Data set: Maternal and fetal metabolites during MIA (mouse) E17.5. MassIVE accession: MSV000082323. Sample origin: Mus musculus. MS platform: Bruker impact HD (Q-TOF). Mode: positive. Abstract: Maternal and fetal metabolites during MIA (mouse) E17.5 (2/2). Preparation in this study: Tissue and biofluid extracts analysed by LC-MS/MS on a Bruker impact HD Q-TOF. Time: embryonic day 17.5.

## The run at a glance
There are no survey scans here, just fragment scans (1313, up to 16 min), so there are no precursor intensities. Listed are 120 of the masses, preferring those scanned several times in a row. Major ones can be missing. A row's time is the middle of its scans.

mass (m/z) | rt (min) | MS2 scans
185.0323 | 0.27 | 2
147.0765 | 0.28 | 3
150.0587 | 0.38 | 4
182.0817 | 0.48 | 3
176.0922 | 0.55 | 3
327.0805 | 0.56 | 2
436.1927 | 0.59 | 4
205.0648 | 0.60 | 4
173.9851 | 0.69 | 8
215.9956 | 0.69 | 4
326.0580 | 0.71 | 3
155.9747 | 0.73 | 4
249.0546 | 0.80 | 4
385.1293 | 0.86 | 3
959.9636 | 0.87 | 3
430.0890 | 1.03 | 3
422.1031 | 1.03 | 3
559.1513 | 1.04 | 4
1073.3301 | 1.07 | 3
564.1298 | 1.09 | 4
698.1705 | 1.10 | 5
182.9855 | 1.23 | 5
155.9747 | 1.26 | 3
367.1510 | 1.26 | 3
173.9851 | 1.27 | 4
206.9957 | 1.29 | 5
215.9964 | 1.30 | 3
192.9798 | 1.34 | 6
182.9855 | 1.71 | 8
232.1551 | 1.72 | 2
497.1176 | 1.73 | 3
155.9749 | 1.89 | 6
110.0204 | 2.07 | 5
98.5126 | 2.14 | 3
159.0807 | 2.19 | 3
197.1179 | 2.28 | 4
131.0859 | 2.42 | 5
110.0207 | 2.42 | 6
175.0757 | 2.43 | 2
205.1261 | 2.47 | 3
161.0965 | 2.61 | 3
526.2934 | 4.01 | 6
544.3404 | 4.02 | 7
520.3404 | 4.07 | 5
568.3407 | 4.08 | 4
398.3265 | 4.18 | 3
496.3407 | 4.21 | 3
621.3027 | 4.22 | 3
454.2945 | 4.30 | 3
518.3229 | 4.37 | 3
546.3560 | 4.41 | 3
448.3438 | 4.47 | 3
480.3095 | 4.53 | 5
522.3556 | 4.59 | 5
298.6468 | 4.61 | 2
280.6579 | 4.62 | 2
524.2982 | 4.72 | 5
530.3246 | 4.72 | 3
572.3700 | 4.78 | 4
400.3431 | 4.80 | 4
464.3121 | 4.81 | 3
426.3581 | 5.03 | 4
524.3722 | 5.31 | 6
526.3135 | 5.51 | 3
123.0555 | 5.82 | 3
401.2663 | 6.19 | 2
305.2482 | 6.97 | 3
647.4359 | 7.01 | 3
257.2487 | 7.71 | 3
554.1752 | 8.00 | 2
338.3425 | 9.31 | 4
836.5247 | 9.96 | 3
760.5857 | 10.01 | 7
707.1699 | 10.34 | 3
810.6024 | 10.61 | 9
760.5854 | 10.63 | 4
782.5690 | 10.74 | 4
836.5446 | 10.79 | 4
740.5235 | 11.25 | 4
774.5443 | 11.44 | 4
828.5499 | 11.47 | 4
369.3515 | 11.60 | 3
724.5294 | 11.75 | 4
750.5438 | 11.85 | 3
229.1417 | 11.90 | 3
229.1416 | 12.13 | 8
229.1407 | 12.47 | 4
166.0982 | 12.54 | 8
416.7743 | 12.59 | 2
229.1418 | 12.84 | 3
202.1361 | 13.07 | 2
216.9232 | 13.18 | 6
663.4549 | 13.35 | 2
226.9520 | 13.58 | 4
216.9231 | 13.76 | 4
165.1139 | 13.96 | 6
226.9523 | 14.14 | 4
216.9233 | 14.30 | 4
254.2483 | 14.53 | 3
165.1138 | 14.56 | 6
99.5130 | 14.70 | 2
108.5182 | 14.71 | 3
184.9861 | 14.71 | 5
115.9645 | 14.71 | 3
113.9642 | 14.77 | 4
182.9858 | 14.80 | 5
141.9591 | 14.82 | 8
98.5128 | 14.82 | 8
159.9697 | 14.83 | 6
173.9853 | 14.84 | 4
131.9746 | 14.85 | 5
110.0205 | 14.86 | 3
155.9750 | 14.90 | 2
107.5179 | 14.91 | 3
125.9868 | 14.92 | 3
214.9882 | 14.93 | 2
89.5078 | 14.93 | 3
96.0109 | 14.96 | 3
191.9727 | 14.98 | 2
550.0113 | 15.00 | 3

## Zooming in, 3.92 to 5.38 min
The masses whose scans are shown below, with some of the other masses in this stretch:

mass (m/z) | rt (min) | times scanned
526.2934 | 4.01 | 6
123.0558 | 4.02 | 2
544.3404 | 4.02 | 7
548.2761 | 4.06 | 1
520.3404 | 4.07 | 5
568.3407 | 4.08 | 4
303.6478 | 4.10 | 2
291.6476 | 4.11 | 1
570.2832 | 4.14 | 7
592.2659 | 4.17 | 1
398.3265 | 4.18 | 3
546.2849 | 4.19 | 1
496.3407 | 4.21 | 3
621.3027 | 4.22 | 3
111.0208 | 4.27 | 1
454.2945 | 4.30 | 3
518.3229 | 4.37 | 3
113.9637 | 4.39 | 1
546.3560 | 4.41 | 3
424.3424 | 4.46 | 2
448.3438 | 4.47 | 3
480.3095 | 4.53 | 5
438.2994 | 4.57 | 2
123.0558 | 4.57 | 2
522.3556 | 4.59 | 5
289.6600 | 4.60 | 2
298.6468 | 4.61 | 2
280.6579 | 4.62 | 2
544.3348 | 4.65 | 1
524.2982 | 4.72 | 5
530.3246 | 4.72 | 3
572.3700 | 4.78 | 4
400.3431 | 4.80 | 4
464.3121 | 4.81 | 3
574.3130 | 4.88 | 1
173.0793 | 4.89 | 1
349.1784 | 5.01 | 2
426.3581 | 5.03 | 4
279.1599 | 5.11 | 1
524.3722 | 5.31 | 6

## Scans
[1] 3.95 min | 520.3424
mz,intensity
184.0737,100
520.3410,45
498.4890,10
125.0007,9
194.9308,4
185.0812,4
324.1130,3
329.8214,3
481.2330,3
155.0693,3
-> Fragments: 184.0737 C5H15NO4P+, 125.0007 C2H6O4P+. Tentatively the lipid LPC 18:2 (C26H50NO7P, [M+H]+). Estimated probability 0.68.

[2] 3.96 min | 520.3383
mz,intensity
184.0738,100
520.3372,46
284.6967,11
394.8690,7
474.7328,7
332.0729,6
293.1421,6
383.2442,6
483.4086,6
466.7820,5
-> Tentatively the lipid LPC 18:2 (C26H50NO7P, [M+H]+). Estimated probability 0.65.

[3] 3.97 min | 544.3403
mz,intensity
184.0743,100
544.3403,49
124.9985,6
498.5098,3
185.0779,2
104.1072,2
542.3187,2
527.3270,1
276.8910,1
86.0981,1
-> [M+H]+ of LPC 20:4, C28H50NO7P (rule-based lipid annotation).

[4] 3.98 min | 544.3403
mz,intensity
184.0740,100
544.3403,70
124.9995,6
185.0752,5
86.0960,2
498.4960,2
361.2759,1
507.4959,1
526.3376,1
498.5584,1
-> Fragments: 184.0740 C5H15NO4P+, 124.9995 C2H6O4P+. C28H51NO7P+; most likely C28H50NO7P as [M+H]+. No structure assigned. Estimated probability 0.97. Class: Glycerophospholipids.

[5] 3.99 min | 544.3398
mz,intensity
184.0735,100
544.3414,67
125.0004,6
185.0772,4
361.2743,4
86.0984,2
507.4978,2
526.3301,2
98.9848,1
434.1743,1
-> Fragment formulas: 184.0735 C5H15NO4P+, 125.0004 C2H6O4P+. C28H51NO7P+; most likely C28H50NO7P as [M+H]+. No structure assigned. Estimated probability 0.97.

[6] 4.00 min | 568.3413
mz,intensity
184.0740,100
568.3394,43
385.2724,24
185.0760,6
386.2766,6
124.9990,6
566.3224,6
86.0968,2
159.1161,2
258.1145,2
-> Assigned product ions: 184.0740 C5H15NO4P+, 124.9990 C2H6O4P+. Ion formula C30H51NO7P+; adduct and structure open. Estimated probability 0.99.

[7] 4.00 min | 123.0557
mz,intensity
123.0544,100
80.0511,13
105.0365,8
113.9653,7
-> Best ion formula, uncertain: C6H7N2O+. A better scan would help confirm this.

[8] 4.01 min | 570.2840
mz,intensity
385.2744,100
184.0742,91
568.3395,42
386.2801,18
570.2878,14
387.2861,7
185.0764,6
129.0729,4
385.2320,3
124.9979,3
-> C28H45NO9P+; most likely C28H44NO9P as [M+H]+. No structure assigned. Estimated probability 0.82.

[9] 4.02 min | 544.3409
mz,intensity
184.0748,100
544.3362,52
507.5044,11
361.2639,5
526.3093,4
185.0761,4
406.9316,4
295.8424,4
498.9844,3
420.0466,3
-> C28H51NO7P+; most likely C28H50NO7P as [M+H]+. No structure assigned. Estimated probability 0.87. Class: Glycerophospholipids.

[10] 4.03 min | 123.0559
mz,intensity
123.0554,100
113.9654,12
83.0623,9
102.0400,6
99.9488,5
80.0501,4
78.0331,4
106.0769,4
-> Mass differences fit HNCO to 80.0501. Best ion formula, uncertain: C6H7N2O+. A better scan would help confirm this.

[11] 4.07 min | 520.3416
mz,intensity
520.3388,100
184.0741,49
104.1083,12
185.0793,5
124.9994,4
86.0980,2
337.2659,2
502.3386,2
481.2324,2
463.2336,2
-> Assigned product ions: 184.0741 C5H15NO4P+, 124.9994 C2H6O4P+, 104.1083 C5H14NO+. Fragments are those of a lysophosphatidylcholine. Mass fits LPC 18:2, C26H50NO7P, as [M+H]+.

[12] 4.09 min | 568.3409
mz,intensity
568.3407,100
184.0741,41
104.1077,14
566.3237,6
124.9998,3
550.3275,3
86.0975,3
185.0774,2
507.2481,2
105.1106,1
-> Peaks explained: 550.3275 C30H49NO6P+, 124.9998 C2H6O4P+, 104.1077 C5H14NO+, 86.0975 C5H12N+. Lipid: LPC 22:6 (C30H50NO7P, [M+H]+). Double-bond position and branching are not determined.

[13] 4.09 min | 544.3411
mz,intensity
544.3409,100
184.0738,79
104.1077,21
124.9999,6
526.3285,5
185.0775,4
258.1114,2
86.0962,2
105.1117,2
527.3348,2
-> Assigned product ions: 526.3285 C28H49NO6P+, 184.0738 C5H15NO4P+, 124.9999 C2H6O4P+, 104.1077 C5H14NO+. Level 3: LPC 20:4 | C28H50NO7P | [M+H]+. Double-bond position and branching are not determined.

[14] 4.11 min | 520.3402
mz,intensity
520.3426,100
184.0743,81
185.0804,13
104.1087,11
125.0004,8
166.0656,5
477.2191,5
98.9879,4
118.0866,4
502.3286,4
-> Assigned product ions: 502.3286 C26H49NO6P+, 166.0656 C12H8N+, 125.0004 C2H6O4P+, 118.0866 C5H12NO2+. C26H51NO7P+; most likely C26H50NO7P as [M+H]+. No structure assigned. Estimated probability 0.92.

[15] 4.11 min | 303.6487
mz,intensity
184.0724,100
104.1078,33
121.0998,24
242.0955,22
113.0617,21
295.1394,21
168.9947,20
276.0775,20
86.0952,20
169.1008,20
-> Small ions: 86.0952 C5H12N+. No confident formula. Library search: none.

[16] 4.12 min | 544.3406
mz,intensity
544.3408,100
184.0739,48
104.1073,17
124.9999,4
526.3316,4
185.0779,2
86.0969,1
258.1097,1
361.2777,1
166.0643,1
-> Assigned ions: 184.0739 C5H15NO4P+, 124.9999 C2H6O4P+, 104.1073 C5H14NO+. Level 3: LPC 20:4 | C28H50NO7P | [M+H]+. The chain is known only by its carbons and double bonds.

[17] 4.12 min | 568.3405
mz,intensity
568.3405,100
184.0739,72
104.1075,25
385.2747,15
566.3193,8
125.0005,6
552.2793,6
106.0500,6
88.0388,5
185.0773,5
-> Peaks explained: 184.0739 C5H15NO4P+, 104.1075 C5H14NO+. LPC 22:6, C30H50NO7P, [M+H]+; lysophosphatidylcholine by its class-specific fragments. The chain is known only by its carbons and double bonds.

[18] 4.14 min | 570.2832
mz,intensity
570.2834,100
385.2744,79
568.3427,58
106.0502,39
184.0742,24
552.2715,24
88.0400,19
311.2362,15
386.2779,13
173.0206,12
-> Mass differences fit H2O to 552.2715. Fragment formulas: 552.2715 C28H43NO8P+, 173.0206 C3H10O6P+, 106.0502 C3H8NO3+, 88.0400 C3H6NO2+. Tentatively the lipid LPS 22:6 (C28H44NO9P, [M+H]+). Estimated probability 0.66.

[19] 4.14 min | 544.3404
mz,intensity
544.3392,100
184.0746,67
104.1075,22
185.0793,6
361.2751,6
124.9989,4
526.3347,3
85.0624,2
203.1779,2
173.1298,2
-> Peaks explained: 361.2751 C23H37O3+, 104.1075 C5H14NO+. lysophosphatidylcholine; LPC 20:4; C28H50NO7P; [M+H]+. The chain is known only by its carbons and double bonds.

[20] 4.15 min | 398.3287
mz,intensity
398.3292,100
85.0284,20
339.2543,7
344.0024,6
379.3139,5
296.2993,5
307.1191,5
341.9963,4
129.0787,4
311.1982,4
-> Mass differences fit C3H9N to 339.2543. Ion formula C23H44NO4+; adduct and structure open. A better scan would help confirm this.

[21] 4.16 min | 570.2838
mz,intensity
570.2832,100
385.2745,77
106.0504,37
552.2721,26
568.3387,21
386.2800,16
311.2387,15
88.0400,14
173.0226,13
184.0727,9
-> Assigned product ions: 552.2721 C28H43NO8P+, 311.2387 C22H31O+, 106.0504 C3H8NO3+, 88.0400 C3H6NO2+. [M+H]+ of LPS 22:6, C28H44NO9P. Estimated probability 0.90.

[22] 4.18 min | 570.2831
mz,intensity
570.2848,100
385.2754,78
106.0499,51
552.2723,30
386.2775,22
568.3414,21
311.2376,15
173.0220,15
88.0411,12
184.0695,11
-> Mass differences fit H2O to 552.2723. Assigned ions: 552.2723 C28H43NO8P+, 385.2754 C25H37O3+, 106.0499 C3H8NO3+. Probably LPS 22:6, C28H44NO9P, as [M+H]+. Estimated probability 0.88.

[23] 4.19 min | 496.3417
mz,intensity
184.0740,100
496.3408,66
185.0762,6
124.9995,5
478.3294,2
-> Peaks explained: 184.0740 C5H15NO4P+, 124.9995 C2H6O4P+. Ion formula C24H51NO7P+; adduct and structure open. Estimated probability 0.99.

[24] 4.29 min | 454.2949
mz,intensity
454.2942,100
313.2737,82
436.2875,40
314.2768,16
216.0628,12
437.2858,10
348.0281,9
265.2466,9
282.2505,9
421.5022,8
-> Peaks explained: 313.2737 C19H37O3+, 216.0628 C5H15NO6P+. Level 3: LPE 16:0 | C21H44NO7P | [M+H]+. Branching and the place of the chain on the backbone are not determined.

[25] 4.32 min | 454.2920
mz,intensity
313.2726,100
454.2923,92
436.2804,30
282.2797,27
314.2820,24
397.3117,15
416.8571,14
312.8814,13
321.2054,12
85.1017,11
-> Assigned product ions: 436.2804 C21H43NO6P+, 321.2054 C19H29O4+, 313.2726 C19H37O3+, 282.2797 C18H36NO+. Ion formula C21H45NO7P+; adduct and structure open. Estimated probability 0.99.

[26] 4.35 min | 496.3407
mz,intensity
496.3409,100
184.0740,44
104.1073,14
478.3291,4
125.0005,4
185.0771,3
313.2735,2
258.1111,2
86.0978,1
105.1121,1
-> Peaks explained: 478.3291 C24H49NO6P+, 313.2735 C19H37O3+, 184.0740 C5H15NO4P+, 125.0005 C2H6O4P+, 104.1073 C5H14NO+. [M+H]+ of LPC 16:0, C24H50NO7P (rule-based lipid annotation).

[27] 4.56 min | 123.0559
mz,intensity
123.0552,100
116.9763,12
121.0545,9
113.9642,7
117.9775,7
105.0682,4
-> Best ion formula, uncertain: C6H7N2O+.

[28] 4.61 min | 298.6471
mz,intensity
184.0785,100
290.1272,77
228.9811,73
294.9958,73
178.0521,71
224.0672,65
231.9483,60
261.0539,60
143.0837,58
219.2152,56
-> No confident formula. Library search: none.

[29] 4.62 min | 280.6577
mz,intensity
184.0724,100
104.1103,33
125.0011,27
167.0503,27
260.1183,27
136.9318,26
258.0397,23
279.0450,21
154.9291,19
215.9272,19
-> No confident formula. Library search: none.

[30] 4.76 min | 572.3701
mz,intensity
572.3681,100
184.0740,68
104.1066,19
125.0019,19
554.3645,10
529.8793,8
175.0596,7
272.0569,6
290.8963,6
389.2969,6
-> Fragments: 184.0740 C5H15NO4P+, 104.1066 C5H14NO+. LPC 22:4, C30H54NO7P, [M+H]+; lysophosphatidylcholine by its class-specific fragments. The chain is known only by its carbons and double bonds.

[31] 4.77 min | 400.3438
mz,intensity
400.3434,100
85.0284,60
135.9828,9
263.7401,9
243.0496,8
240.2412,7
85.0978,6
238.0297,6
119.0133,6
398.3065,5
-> Ion formula C23H46NO4+; adduct and structure open. Estimated probability 0.93.

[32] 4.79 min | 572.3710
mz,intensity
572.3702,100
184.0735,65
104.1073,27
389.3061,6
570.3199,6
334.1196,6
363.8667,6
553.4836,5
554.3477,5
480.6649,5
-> Peaks explained: 184.0735 C5H15NO4P+, 104.1073 C5H14NO+. Lipid: LPC 22:4 (C30H54NO7P, [M+H]+).

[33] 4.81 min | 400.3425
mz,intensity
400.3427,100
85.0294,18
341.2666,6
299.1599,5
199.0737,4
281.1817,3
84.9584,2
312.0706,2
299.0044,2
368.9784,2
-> Fragment formulas: 341.2666 C20H37O4+, 85.0294 C4H5O2+. Ion formula C23H46NO4+; adduct and structure open. Estimated probability 1.00.

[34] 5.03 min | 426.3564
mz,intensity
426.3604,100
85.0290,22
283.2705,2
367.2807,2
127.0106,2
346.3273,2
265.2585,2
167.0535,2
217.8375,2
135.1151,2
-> Ion formula C25H48NO4+; adduct and structure open. Estimated probability 0.91.

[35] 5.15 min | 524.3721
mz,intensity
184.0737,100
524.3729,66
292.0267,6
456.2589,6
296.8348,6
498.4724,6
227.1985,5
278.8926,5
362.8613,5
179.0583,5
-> Ion formula C26H55NO7P+; adduct and structure open. Estimated probability 0.99.

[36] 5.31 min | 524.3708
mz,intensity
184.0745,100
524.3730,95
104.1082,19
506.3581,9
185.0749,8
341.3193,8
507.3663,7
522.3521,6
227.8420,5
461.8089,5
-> Peaks explained: 506.3581 C26H53NO6P+, 341.3193 C25H41+, 104.1082 C5H14NO+. Level 3: LPC 18:0 | C26H54NO7P | [M+H]+.

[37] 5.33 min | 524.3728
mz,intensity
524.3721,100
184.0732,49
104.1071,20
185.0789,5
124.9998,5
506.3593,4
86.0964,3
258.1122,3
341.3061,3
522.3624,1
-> Fragment formulas: 506.3593 C26H53NO6P+, 184.0732 C5H15NO4P+, 124.9998 C2H6O4P+, 104.1071 C5H14NO+. Level 3: LPC 18:0 | C26H54NO7P | [M+H]+. The spectrum gives chain length, not branching or attachment site.

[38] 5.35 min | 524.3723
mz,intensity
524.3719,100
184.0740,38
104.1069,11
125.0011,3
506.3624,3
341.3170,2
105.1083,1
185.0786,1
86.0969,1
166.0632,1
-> Fragments: 184.0740 C5H15NO4P+, 104.1069 C5H14NO+. [M+H]+ of LPC 18:0, C26H54NO7P (rule-based lipid annotation).

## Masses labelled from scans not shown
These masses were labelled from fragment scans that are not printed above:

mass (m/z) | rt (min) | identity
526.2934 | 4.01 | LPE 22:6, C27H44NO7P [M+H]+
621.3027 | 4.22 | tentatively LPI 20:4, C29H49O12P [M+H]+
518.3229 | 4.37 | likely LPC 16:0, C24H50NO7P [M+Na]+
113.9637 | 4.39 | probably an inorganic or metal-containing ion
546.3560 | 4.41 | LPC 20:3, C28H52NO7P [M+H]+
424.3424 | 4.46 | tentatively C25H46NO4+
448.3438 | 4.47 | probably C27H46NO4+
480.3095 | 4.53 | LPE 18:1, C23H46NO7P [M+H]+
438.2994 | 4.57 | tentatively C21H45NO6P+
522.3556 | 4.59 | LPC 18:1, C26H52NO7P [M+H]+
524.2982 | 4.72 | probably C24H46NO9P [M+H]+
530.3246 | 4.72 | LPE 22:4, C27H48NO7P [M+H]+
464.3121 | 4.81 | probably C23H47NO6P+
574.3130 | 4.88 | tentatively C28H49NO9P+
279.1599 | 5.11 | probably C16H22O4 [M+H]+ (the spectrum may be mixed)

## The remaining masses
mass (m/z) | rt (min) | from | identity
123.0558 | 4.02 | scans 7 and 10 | tentatively C6H7N2O+
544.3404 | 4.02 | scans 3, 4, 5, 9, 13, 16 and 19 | LPC 20:4, C28H50NO7P [M+H]+
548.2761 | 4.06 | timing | probably [M+Na]+ of the molecule that gives 526.2934 (LPE 22:6)
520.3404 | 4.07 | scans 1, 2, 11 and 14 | LPC 18:2, C26H50NO7P [M+H]+
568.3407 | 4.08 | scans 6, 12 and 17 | LPC 22:6, C30H50NO7P [M+H]+
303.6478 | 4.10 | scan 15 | not assigned
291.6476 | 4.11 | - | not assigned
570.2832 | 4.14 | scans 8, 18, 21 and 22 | LPS 22:6, C28H44NO9P [M+H]+
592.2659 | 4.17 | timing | probably [M+Na]+ of the molecule that gives 570.2832 (LPS 22:6)
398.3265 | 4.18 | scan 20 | probably C23H44NO4+
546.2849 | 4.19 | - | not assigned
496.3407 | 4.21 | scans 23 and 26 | LPC 16:0, C24H50NO7P [M+H]+
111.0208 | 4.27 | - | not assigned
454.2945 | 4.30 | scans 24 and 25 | LPE 16:0, C21H44NO7P [M+H]+
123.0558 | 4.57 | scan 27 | tentatively C6H7N2O+
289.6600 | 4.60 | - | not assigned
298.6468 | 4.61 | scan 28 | not assigned
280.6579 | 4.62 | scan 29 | not assigned
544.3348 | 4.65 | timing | probably [M+Na]+ of the molecule that gives 522.3556 (LPC 18:1)
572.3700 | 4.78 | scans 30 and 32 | LPC 22:4, C30H54NO7P [M+H]+
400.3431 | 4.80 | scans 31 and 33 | C23H46NO4+
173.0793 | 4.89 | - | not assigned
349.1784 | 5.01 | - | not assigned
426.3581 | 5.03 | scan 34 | C25H48NO4+
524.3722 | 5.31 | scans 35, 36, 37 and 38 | LPC 18:0, C26H54NO7P [M+H]+

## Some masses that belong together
- At 4.01 min, 2 masses probably come from one molecule, LPE 22:6 (C27H44NO7P): 526.2934 [M+H]+ and 548.2761 [M+Na]+.
- At 4.14 min, 2 masses probably come from one molecule, LPS 22:6 (C28H44NO9P): 570.2832 [M+H]+ and 592.2659 [M+Na]+.
- At 4.59 min, 2 masses probably come from one molecule, LPC 18:1 (C26H52NO7P): 522.3556 [M+H]+ and 544.3348 [M+Na]+.